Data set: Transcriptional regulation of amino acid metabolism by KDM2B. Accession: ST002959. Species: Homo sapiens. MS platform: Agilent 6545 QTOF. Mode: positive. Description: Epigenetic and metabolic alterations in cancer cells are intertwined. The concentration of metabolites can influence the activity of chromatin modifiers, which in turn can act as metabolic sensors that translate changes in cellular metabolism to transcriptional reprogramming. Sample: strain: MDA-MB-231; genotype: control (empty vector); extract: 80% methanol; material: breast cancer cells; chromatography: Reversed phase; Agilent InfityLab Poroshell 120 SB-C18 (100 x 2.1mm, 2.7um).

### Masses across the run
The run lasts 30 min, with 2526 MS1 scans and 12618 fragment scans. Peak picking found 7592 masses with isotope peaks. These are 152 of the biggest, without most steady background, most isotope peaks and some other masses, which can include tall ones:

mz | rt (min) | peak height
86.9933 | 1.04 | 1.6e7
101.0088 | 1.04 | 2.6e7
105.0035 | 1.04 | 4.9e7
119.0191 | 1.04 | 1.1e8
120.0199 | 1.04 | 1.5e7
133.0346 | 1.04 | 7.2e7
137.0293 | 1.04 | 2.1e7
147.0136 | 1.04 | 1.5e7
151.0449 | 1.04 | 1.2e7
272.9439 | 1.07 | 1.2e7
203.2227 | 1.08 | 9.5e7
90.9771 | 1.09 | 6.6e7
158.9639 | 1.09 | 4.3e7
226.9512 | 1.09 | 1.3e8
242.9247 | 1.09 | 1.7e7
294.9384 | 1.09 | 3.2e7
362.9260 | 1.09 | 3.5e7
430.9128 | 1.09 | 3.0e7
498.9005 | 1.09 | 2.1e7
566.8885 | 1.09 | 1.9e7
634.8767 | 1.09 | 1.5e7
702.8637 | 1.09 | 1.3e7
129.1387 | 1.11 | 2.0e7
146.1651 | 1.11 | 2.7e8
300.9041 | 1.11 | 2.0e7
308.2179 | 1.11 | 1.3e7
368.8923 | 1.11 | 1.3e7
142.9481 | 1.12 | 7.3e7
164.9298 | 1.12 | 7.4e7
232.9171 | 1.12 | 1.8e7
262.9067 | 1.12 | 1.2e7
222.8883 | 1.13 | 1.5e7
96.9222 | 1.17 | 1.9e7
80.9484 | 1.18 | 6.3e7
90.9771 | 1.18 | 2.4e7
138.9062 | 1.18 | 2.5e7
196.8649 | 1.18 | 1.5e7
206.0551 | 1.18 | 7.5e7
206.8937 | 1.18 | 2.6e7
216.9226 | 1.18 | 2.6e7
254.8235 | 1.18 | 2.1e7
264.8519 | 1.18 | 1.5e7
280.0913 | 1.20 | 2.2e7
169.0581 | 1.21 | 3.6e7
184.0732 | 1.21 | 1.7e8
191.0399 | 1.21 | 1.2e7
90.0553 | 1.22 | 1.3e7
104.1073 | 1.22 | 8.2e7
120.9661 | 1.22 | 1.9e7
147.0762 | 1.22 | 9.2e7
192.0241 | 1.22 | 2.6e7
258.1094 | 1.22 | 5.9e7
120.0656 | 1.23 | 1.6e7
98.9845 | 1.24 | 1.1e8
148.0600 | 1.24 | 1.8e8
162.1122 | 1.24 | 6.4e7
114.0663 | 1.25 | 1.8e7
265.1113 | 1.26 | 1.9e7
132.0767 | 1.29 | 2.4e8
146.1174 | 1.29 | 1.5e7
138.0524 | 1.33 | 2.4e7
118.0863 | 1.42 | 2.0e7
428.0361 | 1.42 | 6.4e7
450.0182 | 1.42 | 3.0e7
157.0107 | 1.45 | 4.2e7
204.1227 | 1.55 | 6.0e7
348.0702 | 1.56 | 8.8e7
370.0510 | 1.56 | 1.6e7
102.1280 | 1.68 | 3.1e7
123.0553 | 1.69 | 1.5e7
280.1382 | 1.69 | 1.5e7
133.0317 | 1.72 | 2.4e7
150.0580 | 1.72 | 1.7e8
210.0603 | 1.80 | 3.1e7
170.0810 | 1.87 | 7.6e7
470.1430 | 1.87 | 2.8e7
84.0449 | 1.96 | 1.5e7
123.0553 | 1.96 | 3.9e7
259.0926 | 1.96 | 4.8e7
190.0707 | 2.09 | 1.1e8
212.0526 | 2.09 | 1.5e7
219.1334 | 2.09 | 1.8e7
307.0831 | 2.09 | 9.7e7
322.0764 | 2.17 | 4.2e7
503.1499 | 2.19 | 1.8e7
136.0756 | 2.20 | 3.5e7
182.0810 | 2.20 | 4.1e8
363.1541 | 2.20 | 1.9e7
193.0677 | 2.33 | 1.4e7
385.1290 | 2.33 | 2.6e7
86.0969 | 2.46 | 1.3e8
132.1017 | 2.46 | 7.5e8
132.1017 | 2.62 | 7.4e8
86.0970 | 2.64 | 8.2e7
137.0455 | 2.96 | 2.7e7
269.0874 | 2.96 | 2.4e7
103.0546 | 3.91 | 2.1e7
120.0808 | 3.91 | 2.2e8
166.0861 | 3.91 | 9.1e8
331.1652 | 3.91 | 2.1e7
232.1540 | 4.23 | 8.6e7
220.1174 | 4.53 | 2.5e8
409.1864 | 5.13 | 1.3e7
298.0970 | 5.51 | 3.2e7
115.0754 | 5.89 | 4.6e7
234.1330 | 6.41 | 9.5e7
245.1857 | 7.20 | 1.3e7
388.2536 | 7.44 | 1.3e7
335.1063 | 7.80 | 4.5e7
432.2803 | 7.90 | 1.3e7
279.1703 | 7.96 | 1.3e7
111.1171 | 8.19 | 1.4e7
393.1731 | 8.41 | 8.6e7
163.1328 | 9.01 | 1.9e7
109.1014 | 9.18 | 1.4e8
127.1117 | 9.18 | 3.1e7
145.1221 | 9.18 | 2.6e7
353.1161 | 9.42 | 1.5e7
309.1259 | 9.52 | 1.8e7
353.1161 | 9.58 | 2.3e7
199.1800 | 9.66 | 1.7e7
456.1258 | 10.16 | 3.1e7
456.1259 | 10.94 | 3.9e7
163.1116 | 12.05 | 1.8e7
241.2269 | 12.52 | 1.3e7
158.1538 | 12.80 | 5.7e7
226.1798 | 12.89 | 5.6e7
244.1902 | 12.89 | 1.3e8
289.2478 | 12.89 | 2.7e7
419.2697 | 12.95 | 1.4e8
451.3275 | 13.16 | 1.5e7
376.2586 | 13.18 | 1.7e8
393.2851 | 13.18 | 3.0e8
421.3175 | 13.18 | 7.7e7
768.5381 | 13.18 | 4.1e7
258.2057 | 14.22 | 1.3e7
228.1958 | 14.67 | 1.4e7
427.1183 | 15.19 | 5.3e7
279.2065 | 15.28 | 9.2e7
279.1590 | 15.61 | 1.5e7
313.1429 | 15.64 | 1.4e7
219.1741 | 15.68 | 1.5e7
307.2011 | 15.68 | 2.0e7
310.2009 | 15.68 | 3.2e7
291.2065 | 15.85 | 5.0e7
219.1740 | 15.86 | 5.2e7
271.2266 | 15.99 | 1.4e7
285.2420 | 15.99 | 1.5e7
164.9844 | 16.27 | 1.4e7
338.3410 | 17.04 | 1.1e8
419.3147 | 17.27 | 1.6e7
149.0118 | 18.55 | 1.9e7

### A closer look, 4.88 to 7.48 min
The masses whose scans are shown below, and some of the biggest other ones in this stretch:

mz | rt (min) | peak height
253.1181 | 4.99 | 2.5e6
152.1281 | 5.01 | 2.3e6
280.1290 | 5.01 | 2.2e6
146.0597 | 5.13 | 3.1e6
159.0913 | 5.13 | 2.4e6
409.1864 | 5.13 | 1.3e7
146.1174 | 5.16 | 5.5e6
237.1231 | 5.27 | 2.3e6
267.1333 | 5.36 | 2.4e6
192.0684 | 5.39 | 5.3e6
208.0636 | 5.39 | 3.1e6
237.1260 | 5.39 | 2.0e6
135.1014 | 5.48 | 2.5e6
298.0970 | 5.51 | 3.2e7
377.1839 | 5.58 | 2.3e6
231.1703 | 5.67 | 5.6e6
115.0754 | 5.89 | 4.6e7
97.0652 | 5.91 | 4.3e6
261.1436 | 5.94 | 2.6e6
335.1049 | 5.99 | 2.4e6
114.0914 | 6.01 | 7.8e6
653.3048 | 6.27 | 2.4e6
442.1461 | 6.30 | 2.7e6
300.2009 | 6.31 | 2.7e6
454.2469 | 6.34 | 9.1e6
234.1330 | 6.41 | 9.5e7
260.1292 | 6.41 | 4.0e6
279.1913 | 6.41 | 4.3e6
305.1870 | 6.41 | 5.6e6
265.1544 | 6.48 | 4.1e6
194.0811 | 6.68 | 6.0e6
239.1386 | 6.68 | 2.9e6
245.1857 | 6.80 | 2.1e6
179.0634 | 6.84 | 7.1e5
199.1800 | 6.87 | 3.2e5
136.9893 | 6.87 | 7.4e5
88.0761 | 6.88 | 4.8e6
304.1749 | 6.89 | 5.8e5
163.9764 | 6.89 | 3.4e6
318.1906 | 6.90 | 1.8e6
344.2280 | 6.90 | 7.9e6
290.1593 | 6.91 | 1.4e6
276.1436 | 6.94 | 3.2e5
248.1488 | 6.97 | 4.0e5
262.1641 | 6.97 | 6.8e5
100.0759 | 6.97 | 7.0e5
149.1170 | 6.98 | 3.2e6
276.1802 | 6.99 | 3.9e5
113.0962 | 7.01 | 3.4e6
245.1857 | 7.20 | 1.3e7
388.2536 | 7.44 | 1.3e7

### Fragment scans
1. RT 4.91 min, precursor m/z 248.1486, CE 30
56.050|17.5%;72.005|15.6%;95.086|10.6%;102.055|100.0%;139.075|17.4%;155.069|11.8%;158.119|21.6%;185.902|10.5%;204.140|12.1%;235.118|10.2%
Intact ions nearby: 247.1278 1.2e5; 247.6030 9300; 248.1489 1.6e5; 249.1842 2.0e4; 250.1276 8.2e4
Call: Best ion formula, uncertain: C11H22NO5+. Estimated probability 0.74.
Peak assignments:
  56.050 C3H6N+
  95.086 C7H11+
  102.055 C4H8NO2+
  139.075 C8H11O2+
  158.119 C8H16NO2+
Chance of each structure for C11H21NO5 [M+H]+:
  2-[butoxycarbonyl(methyl)amino]ethyl ethyl carbonate, CCCCOC(=O)N(C)CCOC(=O)OCC 0.12
  other 0.88

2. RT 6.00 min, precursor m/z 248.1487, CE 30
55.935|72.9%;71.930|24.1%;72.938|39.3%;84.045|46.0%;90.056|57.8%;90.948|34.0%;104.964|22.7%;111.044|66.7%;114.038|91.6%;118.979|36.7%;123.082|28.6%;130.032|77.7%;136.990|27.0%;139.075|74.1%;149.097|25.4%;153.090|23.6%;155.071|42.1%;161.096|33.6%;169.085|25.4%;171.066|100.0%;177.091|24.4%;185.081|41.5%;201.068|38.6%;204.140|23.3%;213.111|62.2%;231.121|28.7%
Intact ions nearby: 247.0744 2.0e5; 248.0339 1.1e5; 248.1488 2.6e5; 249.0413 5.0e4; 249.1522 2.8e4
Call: Best ion formula, uncertain: C11H22NO5+. This scan alone may not settle the call.

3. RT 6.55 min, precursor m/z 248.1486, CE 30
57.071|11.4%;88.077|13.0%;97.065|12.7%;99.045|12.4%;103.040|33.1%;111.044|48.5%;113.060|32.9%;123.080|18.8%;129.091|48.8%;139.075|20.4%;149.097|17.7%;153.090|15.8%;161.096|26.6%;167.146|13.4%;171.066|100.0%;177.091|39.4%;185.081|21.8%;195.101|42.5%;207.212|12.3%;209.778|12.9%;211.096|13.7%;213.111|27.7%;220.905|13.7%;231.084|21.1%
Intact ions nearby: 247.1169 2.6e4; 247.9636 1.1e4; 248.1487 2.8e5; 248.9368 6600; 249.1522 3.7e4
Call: Likely formula C11H18O5 ([M+NH4]+, ion C11H22NO5+). Estimated probability 0.85.
Peak assignments:
  57.071 C4H9+
  97.065 C6H9O+
  99.045 C5H7O2+
  103.040 C4H7O3+
  111.044 C6H7O2+
  113.060 C6H9O2+
  123.080 C8H11O+
  129.091 C7H13O2+
  139.075 C8H11O2+
  149.097 C10H13O+
  171.066 C8H11O4+
  177.091 C11H13O2+
  185.081 C9H13O4+

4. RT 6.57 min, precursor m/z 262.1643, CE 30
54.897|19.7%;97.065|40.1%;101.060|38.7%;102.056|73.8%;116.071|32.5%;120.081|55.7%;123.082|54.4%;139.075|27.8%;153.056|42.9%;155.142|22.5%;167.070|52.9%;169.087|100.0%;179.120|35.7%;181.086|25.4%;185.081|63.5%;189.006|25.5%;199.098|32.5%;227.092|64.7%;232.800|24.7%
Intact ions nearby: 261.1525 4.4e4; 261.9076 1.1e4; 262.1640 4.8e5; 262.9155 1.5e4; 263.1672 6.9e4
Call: The ion is C12H24NO5+. This scan alone may not settle the call. Estimated probability 0.92.
Peak assignments:
  97.065 C6H9O+
  101.060 C5H9O2+
  123.082 C8H11O+
  139.075 C8H11O2+
  169.087 C9H13O3+
  181.086 C10H13O3+
  185.081 C9H13O4+
  199.098 C10H15O4+

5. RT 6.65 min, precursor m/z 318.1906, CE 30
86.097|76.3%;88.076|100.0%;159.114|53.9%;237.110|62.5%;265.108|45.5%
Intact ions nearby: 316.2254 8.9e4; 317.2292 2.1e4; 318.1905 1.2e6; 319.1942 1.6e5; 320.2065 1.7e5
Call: Best ion formula, uncertain: C15H28NO6+. This scan alone may not settle the call. Estimated probability 0.82.
Peak assignments:
  86.097 C5H12N+
  88.076 C4H10NO+

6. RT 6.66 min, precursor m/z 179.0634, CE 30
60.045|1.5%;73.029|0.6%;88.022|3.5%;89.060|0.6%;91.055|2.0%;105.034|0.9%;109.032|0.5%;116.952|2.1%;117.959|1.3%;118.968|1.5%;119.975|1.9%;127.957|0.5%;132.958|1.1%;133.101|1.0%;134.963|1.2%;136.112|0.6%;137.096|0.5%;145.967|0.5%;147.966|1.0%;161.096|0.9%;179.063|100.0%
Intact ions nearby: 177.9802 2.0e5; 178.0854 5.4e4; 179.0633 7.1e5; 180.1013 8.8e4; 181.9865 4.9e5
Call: Likely inorganic or metal-containing ion. This scan alone may not settle the call. Estimated probability 0.78.

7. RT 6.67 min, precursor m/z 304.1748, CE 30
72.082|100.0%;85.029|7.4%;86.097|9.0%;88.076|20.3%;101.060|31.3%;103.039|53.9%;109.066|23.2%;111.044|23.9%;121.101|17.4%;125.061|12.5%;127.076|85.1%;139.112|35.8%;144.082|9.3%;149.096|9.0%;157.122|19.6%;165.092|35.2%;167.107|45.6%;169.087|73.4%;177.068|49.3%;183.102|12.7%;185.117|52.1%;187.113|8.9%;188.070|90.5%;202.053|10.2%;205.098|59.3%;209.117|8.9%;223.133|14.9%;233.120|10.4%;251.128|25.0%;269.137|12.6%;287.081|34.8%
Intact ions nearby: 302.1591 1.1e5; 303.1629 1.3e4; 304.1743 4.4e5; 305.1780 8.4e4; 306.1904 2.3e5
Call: Best ion formula, uncertain: C14H26NO6+. Estimated probability 0.56.
Peak assignments:
  85.029 C4H5O2+
  101.060 C5H9O2+
  103.039 C4H7O3+
  109.066 C7H9O+
  111.044 C6H7O2+
  121.101 C9H13+
  125.061 C7H9O2+
  127.076 C7H11O2+
  139.112 C9H15O+
  157.122 C9H17O2+
  165.092 C10H13O2+
  167.107 C10H15O2+
  169.087 C9H13O3+
  183.102 C10H15O3+
  187.113 C13H15O+
  188.070 C11H10NO2+
  209.117 C12H17O3+
  223.133 C13H19O3+
  251.128 C14H19O4+

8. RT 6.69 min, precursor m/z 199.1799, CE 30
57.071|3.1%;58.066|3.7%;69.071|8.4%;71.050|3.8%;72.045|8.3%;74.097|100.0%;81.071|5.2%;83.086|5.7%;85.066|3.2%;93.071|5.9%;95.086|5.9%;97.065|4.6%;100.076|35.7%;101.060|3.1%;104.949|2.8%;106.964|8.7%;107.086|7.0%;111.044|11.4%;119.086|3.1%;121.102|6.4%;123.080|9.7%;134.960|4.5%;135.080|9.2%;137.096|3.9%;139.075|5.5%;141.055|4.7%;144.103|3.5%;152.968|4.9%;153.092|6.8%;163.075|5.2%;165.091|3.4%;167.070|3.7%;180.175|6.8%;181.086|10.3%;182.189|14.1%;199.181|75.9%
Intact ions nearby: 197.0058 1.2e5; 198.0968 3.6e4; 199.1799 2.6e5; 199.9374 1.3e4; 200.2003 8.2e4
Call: Likely formula C11H22N2O ([M+H]+, ion C11H23N2O+). Estimated probability 0.88.
Peak assignments:
  69.071 C5H9+
  72.045 C3H6NO+
  74.097 C4H12N+
  81.071 C6H9+
  83.086 C6H11+
  93.071 C7H9+
  95.086 C7H11+
  97.065 C6H9O+
  100.076 C5H10NO+
  107.086 C8H11+
  121.102 C9H13+
  199.181 C11H23N2O+ (precursor)
Chance of each structure for C11H22N2O [M+H]+:
  3-cyclohexyl-1,1-diethylurea, CCN(CC)C(=O)NC1CCCCC1 0.42
  3-(cyclopentylmethyl)-1,1-diethylurea, CCN(CC)C(=O)NCC1CCCC1 0.06
  other 0.52

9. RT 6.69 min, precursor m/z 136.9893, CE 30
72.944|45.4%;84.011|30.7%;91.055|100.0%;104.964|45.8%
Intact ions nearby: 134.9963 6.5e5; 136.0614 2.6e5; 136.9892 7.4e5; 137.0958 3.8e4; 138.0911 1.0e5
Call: Probably not a sample metabolite as such: iron adduct ion, FeC2H9O3+. This scan alone may not settle the call. Estimated probability 0.93.

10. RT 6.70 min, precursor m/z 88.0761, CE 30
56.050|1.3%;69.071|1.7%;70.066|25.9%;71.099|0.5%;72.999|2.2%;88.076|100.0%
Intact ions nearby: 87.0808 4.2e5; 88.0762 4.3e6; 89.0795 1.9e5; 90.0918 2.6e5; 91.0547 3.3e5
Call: The ion is C4H10NO+. Estimated probability 0.92.
Peak assignments:
  56.050 C3H6N+
  70.066 C4H8N+
  88.076 C4H10NO+ (precursor)
Chance of each structure:
  Diethanolamine, OCCNCCO as [M+H-H2O]+ 0.28
  1,2-dimethylaziridin-2-ol, CN1CC1(C)O as [M+H]+ 0.05
  2-(1-Aziridinyl)ethanol, OCCN1CC1 as [M+H]+ 0.04
  other 0.63

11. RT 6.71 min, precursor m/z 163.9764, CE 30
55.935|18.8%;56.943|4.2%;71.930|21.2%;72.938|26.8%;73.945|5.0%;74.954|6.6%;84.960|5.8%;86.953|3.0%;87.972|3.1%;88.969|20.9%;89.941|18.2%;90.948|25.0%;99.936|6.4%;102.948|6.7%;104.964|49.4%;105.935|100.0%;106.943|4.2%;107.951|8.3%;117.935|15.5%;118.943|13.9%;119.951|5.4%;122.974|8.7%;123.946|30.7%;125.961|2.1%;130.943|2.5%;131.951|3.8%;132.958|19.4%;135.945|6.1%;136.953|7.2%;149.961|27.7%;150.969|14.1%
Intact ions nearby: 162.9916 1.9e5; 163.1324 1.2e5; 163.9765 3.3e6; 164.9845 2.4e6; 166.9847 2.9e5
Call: Likely inorganic or metal-containing ion. Estimated probability 0.80.

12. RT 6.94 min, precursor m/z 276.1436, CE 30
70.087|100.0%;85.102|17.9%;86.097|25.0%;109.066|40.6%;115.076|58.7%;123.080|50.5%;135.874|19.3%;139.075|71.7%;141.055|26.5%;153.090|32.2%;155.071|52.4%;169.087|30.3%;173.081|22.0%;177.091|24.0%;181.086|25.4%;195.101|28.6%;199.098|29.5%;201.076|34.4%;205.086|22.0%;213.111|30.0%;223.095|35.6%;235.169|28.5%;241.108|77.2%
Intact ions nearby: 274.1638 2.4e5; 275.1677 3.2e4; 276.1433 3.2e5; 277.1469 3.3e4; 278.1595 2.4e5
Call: The ion is C12H22NO6+. Estimated probability 1.00.
Peak assignments:
  85.102 C6H13+
  109.066 C7H9O+
  115.076 C6H11O2+
  123.080 C8H11O+
  139.075 C8H11O2+
  141.055 C7H9O3+
  155.071 C8H11O3+
  169.087 C9H13O3+
  173.081 C8H13O4+
  177.091 C11H13O2+
  181.086 C10H13O3+
  199.098 C10H15O4+
  201.076 C9H13O5+
  205.086 C12H13O3+
  241.108 C12H17O5+

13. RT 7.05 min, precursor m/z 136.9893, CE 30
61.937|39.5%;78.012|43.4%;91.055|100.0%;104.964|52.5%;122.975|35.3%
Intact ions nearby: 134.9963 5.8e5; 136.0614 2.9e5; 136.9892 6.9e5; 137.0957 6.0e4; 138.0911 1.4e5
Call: Probably not a sample metabolite as such: iron adduct ion, FeC2H9O3+. This scan alone may not settle the call. Estimated probability 0.93.

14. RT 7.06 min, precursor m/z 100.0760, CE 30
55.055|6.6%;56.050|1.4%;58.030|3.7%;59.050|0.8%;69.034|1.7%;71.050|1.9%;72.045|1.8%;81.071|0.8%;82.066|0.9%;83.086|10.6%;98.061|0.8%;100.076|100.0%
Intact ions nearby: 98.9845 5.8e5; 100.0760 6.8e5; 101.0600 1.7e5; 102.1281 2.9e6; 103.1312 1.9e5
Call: Best ion formula, uncertain: C5H10NO+. Estimated probability 0.85.
Peak assignments:
  55.055 C4H7+
  56.050 C3H6N+
  58.030 C2H4NO+
  59.050 C3H7O+
  69.034 C4H5O+
  71.050 C4H7O+
  72.045 C3H6NO+
  82.066 C5H8N+
  100.076 C5H10NO+ (precursor)

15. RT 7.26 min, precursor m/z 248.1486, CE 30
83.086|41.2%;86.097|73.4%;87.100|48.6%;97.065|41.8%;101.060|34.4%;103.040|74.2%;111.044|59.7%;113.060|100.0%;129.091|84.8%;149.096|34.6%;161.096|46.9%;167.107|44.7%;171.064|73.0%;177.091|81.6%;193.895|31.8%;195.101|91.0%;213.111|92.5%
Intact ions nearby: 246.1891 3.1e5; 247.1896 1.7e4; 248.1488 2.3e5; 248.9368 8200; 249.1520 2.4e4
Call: The ion is C11H22NO5+. Estimated probability 0.95.
Peak assignments:
  83.086 C6H11+
  97.065 C6H9O+
  101.060 C5H9O2+
  103.040 C4H7O3+
  111.044 C6H7O2+
  113.060 C6H9O2+
  129.091 C7H13O2+
  167.107 C10H15O2+
  177.091 C11H13O2+

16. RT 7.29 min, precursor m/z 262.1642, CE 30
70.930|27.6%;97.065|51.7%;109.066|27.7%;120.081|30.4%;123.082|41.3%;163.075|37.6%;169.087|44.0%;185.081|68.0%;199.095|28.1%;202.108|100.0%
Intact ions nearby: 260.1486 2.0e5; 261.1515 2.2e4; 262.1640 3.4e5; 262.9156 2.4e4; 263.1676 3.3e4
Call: The ion is C12H24NO5+. This scan alone may not settle the call. Estimated probability 0.94.
Peak assignments:
  97.065 C6H9O+
  109.066 C7H9O+
  123.082 C8H11O+
  163.075 C10H11O2+
  169.087 C9H13O3+
  185.081 C9H13O4+
  202.108 C9H16NO4+

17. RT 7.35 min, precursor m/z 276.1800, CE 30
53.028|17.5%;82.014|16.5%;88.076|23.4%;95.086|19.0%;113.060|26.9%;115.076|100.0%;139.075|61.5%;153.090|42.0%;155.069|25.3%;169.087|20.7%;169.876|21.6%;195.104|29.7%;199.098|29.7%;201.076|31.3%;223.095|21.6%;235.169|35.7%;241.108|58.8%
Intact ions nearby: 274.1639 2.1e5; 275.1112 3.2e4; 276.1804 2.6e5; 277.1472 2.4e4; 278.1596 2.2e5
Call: Best ion formula, uncertain: C13H26NO5+. Some main peaks are unassigned, so the spectrum may be mixed.

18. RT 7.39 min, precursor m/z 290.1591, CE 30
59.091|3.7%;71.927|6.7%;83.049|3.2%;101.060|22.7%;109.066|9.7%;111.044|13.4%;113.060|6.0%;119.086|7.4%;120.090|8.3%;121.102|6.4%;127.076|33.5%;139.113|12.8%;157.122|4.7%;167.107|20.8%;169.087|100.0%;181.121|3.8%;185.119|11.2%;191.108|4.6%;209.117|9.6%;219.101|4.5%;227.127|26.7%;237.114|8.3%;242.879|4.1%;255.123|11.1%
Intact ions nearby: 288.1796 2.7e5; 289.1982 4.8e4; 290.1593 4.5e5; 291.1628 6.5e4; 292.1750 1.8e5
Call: Likely formula C13H20O6 ([M+NH4]+, ion C13H24NO6+). Estimated probability 0.91.
Peak assignments:
  101.060 C5H9O2+
  109.066 C7H9O+
  111.044 C6H7O2+
  113.060 C6H9O2+
  119.086 C9H11+
  121.102 C9H13+
  127.076 C7H11O2+
  139.113 C9H15O+
  157.122 C9H17O2+
  167.107 C10H15O2+
  169.087 C9H13O3+
  185.119 C10H17O3+
  191.108 C12H15O2+
  209.117 C12H17O3+
  237.114 C13H17O4+
  255.123 C13H19O5+
Chance of each structure for C13H20O6 [M+NH4]+:
  6,8-dioxotridecanedioic acid, O=C(O)CCCCC(=O)CC(=O)CCCCC(=O)O 0.05
  CCC1CC(=O)OC(C)CC(=O)OC(C)CC(=O)O1 0.03
  CC(C)(CC(=O)CC(=O)CC(C)(C)C(=O)O)C(=O)O (in silico) 0.03
  other 0.89

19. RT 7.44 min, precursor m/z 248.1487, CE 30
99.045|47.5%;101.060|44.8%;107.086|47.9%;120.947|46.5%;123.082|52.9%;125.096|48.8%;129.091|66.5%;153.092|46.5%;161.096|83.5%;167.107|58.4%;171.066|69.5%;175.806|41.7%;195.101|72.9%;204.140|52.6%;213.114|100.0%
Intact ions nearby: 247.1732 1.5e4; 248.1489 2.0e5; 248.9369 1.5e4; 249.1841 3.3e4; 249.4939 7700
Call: Best ion formula, uncertain: C11H22NO5+. Estimated probability 0.75.
Peak assignments:
  99.045 C5H7O2+
  101.060 C5H9O2+
  107.086 C8H11+
  123.082 C8H11O+
  125.096 C8H13O+
  129.091 C7H13O2+
  153.092 C9H13O2+
  167.107 C10H15O2+
  171.066 C8H11O4+

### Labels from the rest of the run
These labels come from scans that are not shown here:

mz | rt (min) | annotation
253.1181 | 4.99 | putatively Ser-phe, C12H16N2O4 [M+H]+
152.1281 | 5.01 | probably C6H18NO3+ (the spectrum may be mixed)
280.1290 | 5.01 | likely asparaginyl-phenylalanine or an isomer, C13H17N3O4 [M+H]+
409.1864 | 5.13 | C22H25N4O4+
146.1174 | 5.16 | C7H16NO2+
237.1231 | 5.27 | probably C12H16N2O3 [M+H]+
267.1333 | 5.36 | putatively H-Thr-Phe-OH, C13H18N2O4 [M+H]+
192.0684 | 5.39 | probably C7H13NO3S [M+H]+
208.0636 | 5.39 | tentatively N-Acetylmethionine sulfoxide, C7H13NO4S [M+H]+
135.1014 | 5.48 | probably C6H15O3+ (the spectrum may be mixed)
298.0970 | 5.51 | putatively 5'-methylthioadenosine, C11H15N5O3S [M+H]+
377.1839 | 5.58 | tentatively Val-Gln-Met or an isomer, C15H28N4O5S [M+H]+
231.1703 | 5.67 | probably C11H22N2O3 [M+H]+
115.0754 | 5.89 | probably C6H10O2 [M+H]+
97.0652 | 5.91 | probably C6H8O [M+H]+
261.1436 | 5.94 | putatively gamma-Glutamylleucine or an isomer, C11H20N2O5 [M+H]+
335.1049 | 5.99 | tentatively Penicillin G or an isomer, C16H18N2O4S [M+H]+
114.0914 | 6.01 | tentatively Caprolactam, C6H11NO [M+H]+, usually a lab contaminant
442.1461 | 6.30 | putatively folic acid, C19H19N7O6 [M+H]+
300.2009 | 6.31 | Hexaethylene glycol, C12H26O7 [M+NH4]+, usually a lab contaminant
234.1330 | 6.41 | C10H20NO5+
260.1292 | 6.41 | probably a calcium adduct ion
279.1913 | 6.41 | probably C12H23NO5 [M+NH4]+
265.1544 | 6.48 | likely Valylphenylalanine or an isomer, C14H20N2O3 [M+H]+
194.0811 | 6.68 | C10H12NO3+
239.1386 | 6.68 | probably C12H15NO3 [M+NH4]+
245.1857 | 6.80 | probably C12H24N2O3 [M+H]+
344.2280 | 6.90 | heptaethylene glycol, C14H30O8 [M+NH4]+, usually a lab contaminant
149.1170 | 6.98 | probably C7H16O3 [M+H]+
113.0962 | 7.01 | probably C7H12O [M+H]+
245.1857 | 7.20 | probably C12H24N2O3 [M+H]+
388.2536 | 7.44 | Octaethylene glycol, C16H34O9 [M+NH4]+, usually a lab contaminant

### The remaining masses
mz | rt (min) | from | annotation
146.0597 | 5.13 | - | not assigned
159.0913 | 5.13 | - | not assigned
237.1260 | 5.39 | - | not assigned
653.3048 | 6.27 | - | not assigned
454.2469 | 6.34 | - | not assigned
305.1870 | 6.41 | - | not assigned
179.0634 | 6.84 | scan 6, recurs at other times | probably an inorganic or metal-containing ion (perhaps background, or a peak's tail)
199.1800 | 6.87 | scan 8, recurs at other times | probably C11H22N2O [M+H]+ (perhaps background, or a peak's tail)
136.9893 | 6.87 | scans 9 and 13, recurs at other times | probably an iron adduct ion (perhaps background, or a peak's tail)
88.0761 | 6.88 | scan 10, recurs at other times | C4H10NO+ (perhaps background, or a peak's tail)
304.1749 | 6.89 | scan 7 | tentatively C14H26NO6+
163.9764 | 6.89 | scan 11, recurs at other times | probably an inorganic or metal-containing ion (perhaps background, or a peak's tail)
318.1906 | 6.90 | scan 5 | tentatively C15H28NO6+
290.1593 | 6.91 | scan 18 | probably C13H20O6 [M+NH4]+
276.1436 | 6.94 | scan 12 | C12H22NO6+
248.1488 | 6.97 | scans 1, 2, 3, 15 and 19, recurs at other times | probably C11H18O5 [M+NH4]+ (perhaps background, or a peak's tail)
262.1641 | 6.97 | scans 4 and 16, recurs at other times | probably C12H24NO5+ (perhaps background, or a peak's tail)
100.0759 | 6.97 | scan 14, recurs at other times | tentatively C5H10NO+ (perhaps background, or a peak's tail)
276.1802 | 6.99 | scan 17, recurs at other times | tentatively C13H26NO5+ (the spectrum may be mixed) (perhaps background, or a peak's tail)